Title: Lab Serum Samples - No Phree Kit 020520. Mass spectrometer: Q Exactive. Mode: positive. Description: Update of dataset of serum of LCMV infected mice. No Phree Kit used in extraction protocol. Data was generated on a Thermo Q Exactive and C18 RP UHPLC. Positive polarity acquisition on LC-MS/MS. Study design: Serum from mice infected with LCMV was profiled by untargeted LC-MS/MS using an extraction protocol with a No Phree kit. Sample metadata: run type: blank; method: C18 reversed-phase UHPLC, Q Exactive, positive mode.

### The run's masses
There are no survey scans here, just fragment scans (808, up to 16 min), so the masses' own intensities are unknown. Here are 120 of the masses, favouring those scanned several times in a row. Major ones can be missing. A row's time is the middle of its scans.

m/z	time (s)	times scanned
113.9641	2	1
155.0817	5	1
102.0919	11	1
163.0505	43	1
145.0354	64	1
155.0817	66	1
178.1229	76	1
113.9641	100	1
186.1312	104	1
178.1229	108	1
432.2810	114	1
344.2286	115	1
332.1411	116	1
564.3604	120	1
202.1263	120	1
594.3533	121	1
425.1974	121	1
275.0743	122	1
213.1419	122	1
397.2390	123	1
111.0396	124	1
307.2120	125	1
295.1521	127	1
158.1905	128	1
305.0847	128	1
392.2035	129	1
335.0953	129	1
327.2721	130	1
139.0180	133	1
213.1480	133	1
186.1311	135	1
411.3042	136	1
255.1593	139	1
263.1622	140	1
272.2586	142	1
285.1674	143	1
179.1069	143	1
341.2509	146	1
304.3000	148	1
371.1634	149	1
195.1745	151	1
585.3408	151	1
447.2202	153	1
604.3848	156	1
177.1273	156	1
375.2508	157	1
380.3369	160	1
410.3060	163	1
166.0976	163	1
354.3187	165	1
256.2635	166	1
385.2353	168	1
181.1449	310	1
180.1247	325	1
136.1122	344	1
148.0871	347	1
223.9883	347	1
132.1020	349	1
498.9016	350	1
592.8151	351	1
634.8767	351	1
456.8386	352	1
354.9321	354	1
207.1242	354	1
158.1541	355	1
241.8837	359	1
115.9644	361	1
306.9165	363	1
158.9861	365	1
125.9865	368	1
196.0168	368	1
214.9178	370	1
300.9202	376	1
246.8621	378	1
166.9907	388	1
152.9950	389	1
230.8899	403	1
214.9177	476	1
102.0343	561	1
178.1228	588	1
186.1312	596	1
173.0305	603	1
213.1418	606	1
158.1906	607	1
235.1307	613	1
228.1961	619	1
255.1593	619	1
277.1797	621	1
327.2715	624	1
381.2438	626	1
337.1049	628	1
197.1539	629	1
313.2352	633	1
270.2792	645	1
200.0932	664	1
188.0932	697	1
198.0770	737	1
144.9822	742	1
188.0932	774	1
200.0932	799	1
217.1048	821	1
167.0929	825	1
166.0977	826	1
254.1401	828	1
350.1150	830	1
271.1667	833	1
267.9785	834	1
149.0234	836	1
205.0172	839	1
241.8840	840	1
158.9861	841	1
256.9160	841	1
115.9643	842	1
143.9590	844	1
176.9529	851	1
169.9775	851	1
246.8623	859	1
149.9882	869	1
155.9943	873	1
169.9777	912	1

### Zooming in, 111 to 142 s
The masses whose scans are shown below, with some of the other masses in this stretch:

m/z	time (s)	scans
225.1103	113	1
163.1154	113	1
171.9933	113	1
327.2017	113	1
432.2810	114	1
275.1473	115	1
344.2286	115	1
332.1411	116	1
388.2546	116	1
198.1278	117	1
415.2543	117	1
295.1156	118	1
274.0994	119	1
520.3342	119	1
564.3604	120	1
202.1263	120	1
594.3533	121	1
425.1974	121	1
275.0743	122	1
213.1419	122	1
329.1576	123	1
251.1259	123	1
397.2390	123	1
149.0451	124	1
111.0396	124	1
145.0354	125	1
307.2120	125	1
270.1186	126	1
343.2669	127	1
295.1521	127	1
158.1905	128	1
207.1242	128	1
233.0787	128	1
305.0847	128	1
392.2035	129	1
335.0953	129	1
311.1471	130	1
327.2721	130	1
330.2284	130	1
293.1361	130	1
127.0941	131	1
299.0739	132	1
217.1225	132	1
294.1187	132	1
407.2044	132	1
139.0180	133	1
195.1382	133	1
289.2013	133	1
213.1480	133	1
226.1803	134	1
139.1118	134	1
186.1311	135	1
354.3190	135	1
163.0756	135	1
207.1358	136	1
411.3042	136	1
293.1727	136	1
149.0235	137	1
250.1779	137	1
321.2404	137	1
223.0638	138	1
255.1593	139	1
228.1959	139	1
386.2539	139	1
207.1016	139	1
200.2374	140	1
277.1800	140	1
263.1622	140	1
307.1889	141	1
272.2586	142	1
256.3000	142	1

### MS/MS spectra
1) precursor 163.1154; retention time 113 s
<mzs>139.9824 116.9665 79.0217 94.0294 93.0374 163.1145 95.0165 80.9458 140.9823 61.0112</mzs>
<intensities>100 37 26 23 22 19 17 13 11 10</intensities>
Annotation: Tentative composition C8H19OS+. The call may need more than this one scan. Some main peaks are unassigned, so the spectrum may be mixed.

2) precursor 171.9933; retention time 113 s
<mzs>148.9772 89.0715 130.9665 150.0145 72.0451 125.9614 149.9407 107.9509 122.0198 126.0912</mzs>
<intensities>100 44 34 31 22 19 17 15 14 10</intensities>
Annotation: Reads as inorganic or metal-containing ion.

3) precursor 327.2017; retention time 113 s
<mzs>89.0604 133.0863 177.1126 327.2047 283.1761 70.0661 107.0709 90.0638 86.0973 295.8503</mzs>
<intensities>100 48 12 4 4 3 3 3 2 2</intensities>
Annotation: [M+H]+ of C14H30O8: heptaethylene glycol, OCCOCCOCCOCCOCCOCCOCCO. Class: Organooxygen compounds.
Fragment ions:
  327.2047 precursor
  283.1761 C12H27O7+
  177.1126 C8H17O4+ from *CCOCCOCCOCCO
  133.0863 C6H13O3+ from *CCOCCOCCO
  89.0604 C4H9O2+ from *CCOCCO
Ranked candidates for C14H30O8 [M+H]+:
  heptaethylene glycol, OCCOCCOCCOCCOCCOCCOCCO: 97%
  not listed: 3%

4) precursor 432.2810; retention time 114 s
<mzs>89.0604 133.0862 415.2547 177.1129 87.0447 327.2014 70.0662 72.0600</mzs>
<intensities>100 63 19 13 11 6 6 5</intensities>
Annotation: [M+NH4]+ of C18H38O10: Nonaethylene glycol, OCCOCCOCCOCCOCCOCCOCCOCCOCCO, or an isomer much like it. Class: Organooxygen compounds.
Fragment ions:
  415.2547 C18H39O10+
  177.1129 C8H17O4+
  133.0862 C6H13O3+
  89.0604 C4H9O2+
  87.0447 C4H7O2+
Ranked candidates for C18H38O10 [M+NH4]+:
  Nonaethylene glycol, OCCOCCOCCOCCOCCOCCOCCOCCOCCO: 44%
  not listed: 56%

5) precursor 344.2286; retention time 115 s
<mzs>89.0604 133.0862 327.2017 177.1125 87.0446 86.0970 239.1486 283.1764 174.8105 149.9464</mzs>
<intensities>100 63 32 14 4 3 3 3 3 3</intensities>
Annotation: Appears at about the same time as scan 3, and together they fit one molecule, C14H30O8, as [M+H]+ there and [M+NH4]+ here. [M+NH4]+ of C14H30O8: heptaethylene glycol, OCCOCCOCCOCCOCCOCCOCCO. Class: Organooxygen compounds.
Fragment ions:
  327.2017 C14H31O8+
  177.1125 C8H17O4+ from *CCOCCOCCOCCO
  133.0862 C6H13O3+ from *CCOCCOCCO
  89.0604 C4H9O2+ from *CCOCCO
Ranked candidates for C14H30O8 [M+NH4]+:
  heptaethylene glycol, OCCOCCOCCOCCOCCOCCOCCO: 96%
  not listed: 4%

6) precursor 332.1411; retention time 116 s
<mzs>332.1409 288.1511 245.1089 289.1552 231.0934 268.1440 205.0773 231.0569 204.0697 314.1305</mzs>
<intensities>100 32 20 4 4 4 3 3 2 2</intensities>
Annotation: Likely formula C17H18FN3O3 ([M+H]+, ion C17H19FN3O3+). Class: Quinolines and derivatives.
Fragment ions:
  332.1409 precursor
  314.1305 C17H17FN3O2+
  288.1511 C16H19FN3O+
  231.0569 C12H8FN2O2+

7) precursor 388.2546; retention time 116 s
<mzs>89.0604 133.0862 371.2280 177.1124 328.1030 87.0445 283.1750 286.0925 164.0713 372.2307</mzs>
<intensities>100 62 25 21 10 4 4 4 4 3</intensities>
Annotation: [M+NH4]+ of C16H34O9: Octaethylene glycol, OCCOCCOCCOCCOCCOCCOCCOCCO, or an isomer much like it. Class: Organooxygen compounds.
Fragment ions:
  371.2280 C16H35O9+
  177.1124 C8H17O4+
  133.0862 C6H13O3+
  89.0604 C4H9O2+
  87.0445 C4H7O2+
Ranked candidates for C16H34O9 [M+NH4]+:
  Octaethylene glycol, OCCOCCOCCOCCOCCOCCOCCOCCO: 44%
  not listed: 56%

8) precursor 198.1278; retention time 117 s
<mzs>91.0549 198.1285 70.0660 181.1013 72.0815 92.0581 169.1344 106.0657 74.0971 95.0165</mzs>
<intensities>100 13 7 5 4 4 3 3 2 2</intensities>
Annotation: Composition C14H16N+; not identified further. Class: Benzene and substituted derivatives.
Fragment ions:
  198.1285 precursor
  181.1013 C14H13+
  91.0549 C7H7+
  72.0815 C4H10N+
  70.0660 C4H8N+

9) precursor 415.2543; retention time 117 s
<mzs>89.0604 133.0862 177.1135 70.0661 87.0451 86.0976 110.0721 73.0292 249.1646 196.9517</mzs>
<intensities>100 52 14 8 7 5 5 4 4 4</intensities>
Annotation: Elutes with scan 4, and together they fit one molecule, C18H38O10, as [M+NH4]+ there and [M+H]+ here. [M+H]+ of C18H38O10: Nonaethylene glycol, OCCOCCOCCOCCOCCOCCOCCOCCOCCO. Class: Organooxygen compounds.
Fragment ions:
  177.1135 C8H17O4+ from *CCOCCOCCOCCO
  133.0862 C6H13O3+ from *CCOCCOCCO
  89.0604 C4H9O2+ from *CCOCCO
  87.0451 C4H7O2+
  73.0292 C3H5O2+
Ranked candidates for C18H38O10 [M+H]+:
  Nonaethylene glycol, OCCOCCOCCOCCOCCOCCOCCOCCOCCO: 90%
  not listed: 10%

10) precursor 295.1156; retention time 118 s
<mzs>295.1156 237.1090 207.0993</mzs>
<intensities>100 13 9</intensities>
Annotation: Tentative composition C13H20NaO6+. This scan alone may not settle the call.

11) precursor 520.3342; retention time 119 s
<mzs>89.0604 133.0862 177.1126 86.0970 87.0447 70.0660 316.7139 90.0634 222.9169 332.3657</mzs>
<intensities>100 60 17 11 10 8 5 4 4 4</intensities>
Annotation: Composition C22H50NO12+; not identified further. Class: Organooxygen compounds.
Fragment ions:
  177.1126 C8H17O4+
  133.0862 C6H13O3+
  89.0604 C4H9O2+
  87.0447 C4H7O2+

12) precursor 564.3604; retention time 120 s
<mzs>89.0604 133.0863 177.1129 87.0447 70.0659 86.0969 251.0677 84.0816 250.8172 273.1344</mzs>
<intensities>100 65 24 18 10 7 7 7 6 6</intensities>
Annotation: [M+NH4]+ of C24H50O13: dodecaethylene glycol, OCCOCCOCCOCCOCCOCCOCCOCCOCCOCCOCCOCCO. Class: Organooxygen compounds.
Fragment ions:
  273.1344 C13H21O6+
  177.1129 C8H17O4+ from *CCOCCOCCOCCO
  133.0863 C6H13O3+ from *CCOCCOCCO
  89.0604 C4H9O2+ from *CCOCCO
  87.0447 C4H7O2+
Ranked candidates for C24H50O13 [M+NH4]+:
  dodecaethylene glycol, OCCOCCOCCOCCOCCOCCOCCOCCOCCOCCOCCOCCO: 94%
  not listed: 6%

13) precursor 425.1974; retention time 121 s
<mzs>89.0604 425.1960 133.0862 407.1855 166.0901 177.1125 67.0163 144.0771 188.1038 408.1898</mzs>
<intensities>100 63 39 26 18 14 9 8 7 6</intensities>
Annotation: Small ions: 144.0771 C5H10N3O2+, 89.0604 C4H9O2+. Commonly read as 89.0604 (polyethylene glycol unit), though other structures fit.

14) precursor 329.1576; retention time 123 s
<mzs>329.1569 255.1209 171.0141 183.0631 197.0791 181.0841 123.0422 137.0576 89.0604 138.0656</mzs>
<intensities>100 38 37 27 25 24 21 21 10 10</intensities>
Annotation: Likely formula C14H26O7 ([M+Na]+, ion C14H26NaO7+).
Fragment ions:
  329.1569 precursor
  255.1209 C11H20NaO5+
  197.0791 C8H14NaO4+
  183.0631 C7H12NaO4+
  181.0841 C8H14NaO3+
  137.0576 C6H10NaO2+
  123.0422 C5H8NaO2+
  89.0604 C4H9O2+

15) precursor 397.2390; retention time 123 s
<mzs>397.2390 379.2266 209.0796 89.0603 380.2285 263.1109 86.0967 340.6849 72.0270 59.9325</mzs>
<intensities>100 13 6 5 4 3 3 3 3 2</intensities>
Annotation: Small ions: 89.0603 C4H9O2+, 86.0967 C5H12N+. Commonly read as 89.0603 (polyethylene glycol unit), 86.0967 (leucine or isoleucine immonium), though other structures fit.

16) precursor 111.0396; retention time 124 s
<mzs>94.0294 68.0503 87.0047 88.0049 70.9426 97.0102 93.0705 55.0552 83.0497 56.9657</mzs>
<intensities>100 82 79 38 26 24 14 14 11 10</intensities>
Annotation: No confident match or formula.

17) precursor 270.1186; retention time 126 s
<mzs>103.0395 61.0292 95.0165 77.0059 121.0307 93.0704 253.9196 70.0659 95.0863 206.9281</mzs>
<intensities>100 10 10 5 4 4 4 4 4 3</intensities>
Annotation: Ranked ion formulas (unconfirmed): C9H20NO8+, score 0.72. If right, neutral C9H16O8, [M+NH4]+. Assuming C9H20NO8+: assigned product ions: 103.0395 C4H7O3+, 61.0292 C2H5O2+.

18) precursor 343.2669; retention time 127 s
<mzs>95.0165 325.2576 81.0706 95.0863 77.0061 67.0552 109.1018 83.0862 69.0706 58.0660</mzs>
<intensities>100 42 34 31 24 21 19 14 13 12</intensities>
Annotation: Tentative composition C20H39O2S+.
Fragment ions:
  325.2576 C20H37OS+
  109.1018 C8H13+
  95.0863 C7H11+
  95.0165 C2H7O2S+
  83.0862 C6H11+
  81.0706 C6H9+
  77.0061 C2H5OS+
  69.0706 C5H9+
  67.0552 C5H7+
Ranked candidates for C20H38O2S [M+H]+:
  CCCCCC=CCC=CCCCCCCCCS(=O)CCO (in silico): 16%
  not listed: 84%

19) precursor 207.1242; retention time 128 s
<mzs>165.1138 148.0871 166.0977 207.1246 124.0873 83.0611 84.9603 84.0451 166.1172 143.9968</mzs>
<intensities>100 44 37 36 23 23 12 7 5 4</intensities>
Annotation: Composition C10H15N4O+; not identified further.
Fragment ions:
  207.1246 precursor
  166.0977 C8H12N3O+
  165.1138 C8H13N4+
  148.0871 C8H10N3+
  124.0873 C6H10N3+
  84.0451 C4H6NO+
  83.0611 C4H7N2+

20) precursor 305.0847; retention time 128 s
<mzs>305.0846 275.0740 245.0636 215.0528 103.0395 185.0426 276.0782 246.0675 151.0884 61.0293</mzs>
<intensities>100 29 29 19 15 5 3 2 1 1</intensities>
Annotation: Tentative composition C10H18NaO9+.
Fragment ions:
  305.0846 precursor
  245.0636 C8H14NaO7+
  215.0528 C7H12NaO6+
  185.0426 C6H10NaO5+
  103.0395 C4H7O3+
  61.0293 C2H5O2+

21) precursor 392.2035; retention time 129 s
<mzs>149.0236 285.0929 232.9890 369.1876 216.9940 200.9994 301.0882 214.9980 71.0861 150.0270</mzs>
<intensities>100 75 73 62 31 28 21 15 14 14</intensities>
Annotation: Small ions: 71.0861 C5H11+.

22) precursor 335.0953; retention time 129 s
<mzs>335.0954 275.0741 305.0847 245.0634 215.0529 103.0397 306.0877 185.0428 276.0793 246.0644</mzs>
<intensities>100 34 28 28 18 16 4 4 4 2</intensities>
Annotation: Likely formula C11H20O10 ([M+Na]+, ion C11H20NaO10+).
Fragment ions:
  335.0954 precursor
  305.0847 C10H18NaO9+
  275.0741 C9H16NaO8+
  215.0529 C7H12NaO6+
  185.0428 C6H10NaO5+
  103.0397 C4H7O3+
Ranked candidates for C11H20O10 [M+Na]+:
  CC(=O)OCOCOCOCOCOCOCOC(C)=O: 17%
  not listed: 83%

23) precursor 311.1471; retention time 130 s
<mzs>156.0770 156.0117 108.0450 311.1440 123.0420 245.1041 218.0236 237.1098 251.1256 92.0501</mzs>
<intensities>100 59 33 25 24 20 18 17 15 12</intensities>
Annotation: Tentative composition C14H24NaO6+. The call may need more than this one scan.

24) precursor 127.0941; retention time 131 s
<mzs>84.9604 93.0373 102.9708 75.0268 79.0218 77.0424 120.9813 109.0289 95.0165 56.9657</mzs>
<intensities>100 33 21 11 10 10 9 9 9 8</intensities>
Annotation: Not annotated.

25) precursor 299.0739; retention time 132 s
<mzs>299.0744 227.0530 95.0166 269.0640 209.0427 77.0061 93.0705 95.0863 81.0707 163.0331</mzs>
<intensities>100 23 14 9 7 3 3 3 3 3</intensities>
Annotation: Tentative composition C11H16NaO8+. This ion alone may not settle the call.
Fragment ions:
  299.0744 precursor
  269.0640 C10H14NaO7+
  227.0530 C8H12NaO6+
  209.0427 C8H10NaO5+
  95.0863 C7H11+
  93.0705 C7H9+
  81.0707 C6H9+

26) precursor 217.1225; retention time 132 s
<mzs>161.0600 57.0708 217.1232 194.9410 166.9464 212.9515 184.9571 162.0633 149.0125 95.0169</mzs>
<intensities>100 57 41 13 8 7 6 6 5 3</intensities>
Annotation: Tentative composition C14H17O2+. The call may need more than this one scan.
Fragment ions:
  217.1232 precursor
  161.0600 C10H9O2+
  57.0708 C4H9+

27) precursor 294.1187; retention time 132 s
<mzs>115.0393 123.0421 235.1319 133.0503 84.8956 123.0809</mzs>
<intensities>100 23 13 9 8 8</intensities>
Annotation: Tentative composition C11H20NO8+.
Fragment ions:
  133.0503 C5H9O4+
  123.0809 C8H11O+
  115.0393 C5H7O3+

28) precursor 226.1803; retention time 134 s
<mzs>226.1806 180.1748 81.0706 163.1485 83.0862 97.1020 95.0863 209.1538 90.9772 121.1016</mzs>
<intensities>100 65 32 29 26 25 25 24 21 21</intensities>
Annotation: Composition C13H24NO2+; not identified further.
Fragment ions:
  226.1806 precursor
  209.1538 C13H21O2+
  180.1748 C12H22N+
  163.1485 C12H19+
  121.1016 C9H13+
  97.1020 C7H13+
  95.0863 C7H11+
  83.0862 C6H11+
  81.0706 C6H9+
Ranked candidates:
  13-amino-13-oxotridecanoic acid, NC(=O)CCCCCCCCCCCC(=O)O as [M+H-H2O]+ (in silico): 9%
  azacyclotetradecane-2,14-dione, O=C1CCCCCCCCCCCC(=O)N1 as [M+H]+: 3%
  12-(methylamino)-12-oxododecanoic acid, CNC(=O)CCCCCCCCCCC(=O)O as [M+H-H2O]+: 3%
  not listed: 85%

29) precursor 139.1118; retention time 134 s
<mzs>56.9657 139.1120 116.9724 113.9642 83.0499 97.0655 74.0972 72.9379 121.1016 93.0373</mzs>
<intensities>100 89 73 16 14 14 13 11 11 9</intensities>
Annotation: Tentative composition C9H15O+. The call may need more than this one scan. Some main peaks are unassigned, so the spectrum may be mixed.

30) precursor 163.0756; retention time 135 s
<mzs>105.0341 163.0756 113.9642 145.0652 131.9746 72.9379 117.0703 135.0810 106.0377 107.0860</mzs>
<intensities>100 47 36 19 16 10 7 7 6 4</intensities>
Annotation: Composition C10H11O2+; not identified further.
Fragment ions:
  163.0756 precursor
  145.0652 C10H9O+
  135.0810 C9H11O+
  117.0703 C9H9+
  105.0341 C7H5O+

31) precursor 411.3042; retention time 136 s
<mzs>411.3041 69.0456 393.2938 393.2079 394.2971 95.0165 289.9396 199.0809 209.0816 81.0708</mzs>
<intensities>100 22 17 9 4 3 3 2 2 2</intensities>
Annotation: Small ions: 81.0708 C6H9+, 69.0456 C3H5N2+.

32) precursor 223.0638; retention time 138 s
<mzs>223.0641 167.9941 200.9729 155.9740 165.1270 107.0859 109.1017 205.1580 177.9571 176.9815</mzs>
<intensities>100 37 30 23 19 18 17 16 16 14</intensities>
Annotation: Small ions: 107.0859 C8H11+.

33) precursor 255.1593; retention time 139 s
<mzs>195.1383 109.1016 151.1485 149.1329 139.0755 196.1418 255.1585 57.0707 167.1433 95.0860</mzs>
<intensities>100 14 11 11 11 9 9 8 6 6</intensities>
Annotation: Composition C14H23O4+; not identified further.
Fragment ions:
  255.1585 precursor
  195.1383 C12H19O2+
  167.1433 C11H19O+
  151.1485 C11H19+
  149.1329 C11H17+
  139.0755 C8H11O2+
  109.1016 C8H13+
  95.0860 C7H11+
  57.0707 C4H9+

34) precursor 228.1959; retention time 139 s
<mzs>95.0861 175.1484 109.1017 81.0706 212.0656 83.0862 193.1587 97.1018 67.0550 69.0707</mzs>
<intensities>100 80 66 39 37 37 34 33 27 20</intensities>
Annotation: Composition C13H26NO2+; not identified further. Class: Fatty Acyls.
Fragment ions:
  193.1587 C13H21O+
  175.1484 C13H19+
  109.1017 C8H13+
  97.1018 C7H13+
  95.0861 C7H11+
  83.0862 C6H11+
  81.0706 C6H9+
  69.0707 C5H9+
  67.0550 C5H7+

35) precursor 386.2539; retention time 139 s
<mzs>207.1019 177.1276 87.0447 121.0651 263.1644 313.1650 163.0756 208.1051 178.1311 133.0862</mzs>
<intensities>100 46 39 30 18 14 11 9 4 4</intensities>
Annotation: [M+NH4]+ of C20H32O6, probably Cc1cc(CCC(=O)OCCOCCOCCO)cc(C(C)(C)C)c1O. Class: Benzene and substituted derivatives.
Fragment ions:
  313.1650 C16H25O6+ from *c1cc(CCC(=O)OCCOCCOCCO)cc(C)c1O
  207.1019 C12H15O3+
  177.1276 C12H17O+ from *Cc1cc(C)c(O)c(C(C)(C)C)c1
  163.0756 C10H11O2+
  121.0651 C8H9O+
  87.0447 C4H7O2+
Ranked candidates for C20H32O6 [M+NH4]+:
  Cc1cc(CCC(=O)OCCOCCOCCO)cc(C(C)(C)C)c1O: 80%
  not listed: 20%

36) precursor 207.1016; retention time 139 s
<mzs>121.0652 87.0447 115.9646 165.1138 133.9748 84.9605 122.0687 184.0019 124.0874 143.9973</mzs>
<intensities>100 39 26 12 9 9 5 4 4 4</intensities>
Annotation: Tentative composition C12H15O3+.
Fragment ions:
  121.0652 C8H9O+
  87.0447 C4H7O2+

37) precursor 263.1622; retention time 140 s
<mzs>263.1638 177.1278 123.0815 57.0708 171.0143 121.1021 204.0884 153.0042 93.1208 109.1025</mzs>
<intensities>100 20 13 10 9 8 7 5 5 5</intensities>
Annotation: Tentative composition C14H24NaO3+. The call may need more than this one scan.
Fragment ions:
  263.1638 precursor
  177.1278 C12H17O+
  123.0815 C8H11O+
  121.1021 C9H13+
  109.1025 C8H13+
  57.0708 C4H9+

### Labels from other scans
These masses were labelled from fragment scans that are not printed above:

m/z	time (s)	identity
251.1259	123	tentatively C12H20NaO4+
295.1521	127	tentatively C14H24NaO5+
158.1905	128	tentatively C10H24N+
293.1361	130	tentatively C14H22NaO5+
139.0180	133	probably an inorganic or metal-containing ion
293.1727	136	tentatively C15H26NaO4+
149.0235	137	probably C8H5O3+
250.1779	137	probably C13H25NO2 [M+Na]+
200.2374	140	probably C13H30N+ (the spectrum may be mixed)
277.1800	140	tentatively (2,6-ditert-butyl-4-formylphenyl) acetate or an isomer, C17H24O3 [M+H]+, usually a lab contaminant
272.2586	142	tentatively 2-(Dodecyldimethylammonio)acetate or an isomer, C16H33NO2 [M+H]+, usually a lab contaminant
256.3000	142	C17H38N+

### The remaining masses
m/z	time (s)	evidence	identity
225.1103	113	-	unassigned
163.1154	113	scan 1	tentatively C8H19OS+ (the spectrum may be mixed)
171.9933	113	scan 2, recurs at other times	probably an inorganic or metal-containing ion (perhaps background, or a peak's tail)
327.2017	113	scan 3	heptaethylene glycol, C14H30O8 [M+H]+, usually a lab contaminant
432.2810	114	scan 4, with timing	probably [M+NH4]+ of the molecule that gives 415.2543 (Nonaethylene glycol), usually a lab contaminant
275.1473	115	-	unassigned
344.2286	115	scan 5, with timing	probably [M+NH4]+ of the molecule that gives 327.2017 (heptaethylene glycol), usually a lab contaminant
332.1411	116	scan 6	probably C17H18FN3O3 [M+H]+
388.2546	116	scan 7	Octaethylene glycol or an isomer, C16H34O9 [M+NH4]+, usually a lab contaminant
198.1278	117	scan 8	C14H16N+
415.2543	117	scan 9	Nonaethylene glycol, C18H38O10 [M+H]+, usually a lab contaminant
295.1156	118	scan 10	tentatively C13H20NaO6+
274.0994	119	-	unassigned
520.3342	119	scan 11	C22H50NO12+
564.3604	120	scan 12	dodecaethylene glycol, C24H50O13 [M+NH4]+, usually a lab contaminant
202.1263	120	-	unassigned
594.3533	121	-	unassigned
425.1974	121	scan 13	unassigned
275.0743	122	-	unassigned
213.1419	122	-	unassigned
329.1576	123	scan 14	probably C14H26O7 [M+Na]+
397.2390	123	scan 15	unassigned
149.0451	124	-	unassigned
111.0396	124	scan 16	unassigned
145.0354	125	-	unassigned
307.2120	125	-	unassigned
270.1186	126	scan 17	unassigned
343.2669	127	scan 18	tentatively C20H39O2S+
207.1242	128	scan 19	C10H15N4O+
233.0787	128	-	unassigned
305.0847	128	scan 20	tentatively C10H18NaO9+
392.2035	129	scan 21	unassigned
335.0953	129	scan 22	probably C11H20O10 [M+Na]+
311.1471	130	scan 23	tentatively C14H24NaO6+
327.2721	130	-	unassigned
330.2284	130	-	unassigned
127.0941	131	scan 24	unassigned
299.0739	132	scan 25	tentatively C11H16NaO8+
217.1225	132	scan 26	tentatively C14H17O2+
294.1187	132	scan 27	tentatively C11H20NO8+
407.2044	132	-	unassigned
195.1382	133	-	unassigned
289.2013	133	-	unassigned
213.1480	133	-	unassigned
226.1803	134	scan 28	C13H24NO2+
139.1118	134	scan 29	tentatively C9H15O+ (the spectrum may be mixed)
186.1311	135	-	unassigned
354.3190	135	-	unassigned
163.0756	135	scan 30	C10H11O2+
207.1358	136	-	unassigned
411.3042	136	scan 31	unassigned
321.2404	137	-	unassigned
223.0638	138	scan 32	unassigned
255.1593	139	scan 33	C14H23O4+
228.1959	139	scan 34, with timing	probably [M+H]+ of the molecule that gives 250.1779 (C13H25NO2)
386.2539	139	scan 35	likely Cc1cc(CCC(=O)OCCOCCOCCO)cc(C(C)(C)C)c1O, C20H32O6 [M+NH4]+, usually a lab contaminant
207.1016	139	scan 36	tentatively C12H15O3+
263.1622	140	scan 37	tentatively C14H24NaO3+
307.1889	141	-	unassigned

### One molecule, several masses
- At 113 s, 2 masses probably come from one molecule, heptaethylene glycol (C14H30O8), usually a lab contaminant: 327.2017 [M+H]+ and 344.2286 [M+NH4]+.
- At 117 s, 2 masses probably come from one molecule, Nonaethylene glycol (C18H38O10), usually a lab contaminant: 415.2543 [M+H]+ and 432.2810 [M+NH4]+.
- At 137 s, 2 masses probably come from one molecule, C13H25NO2: 250.1779 [M+Na]+ and 228.1959 [M+H]+.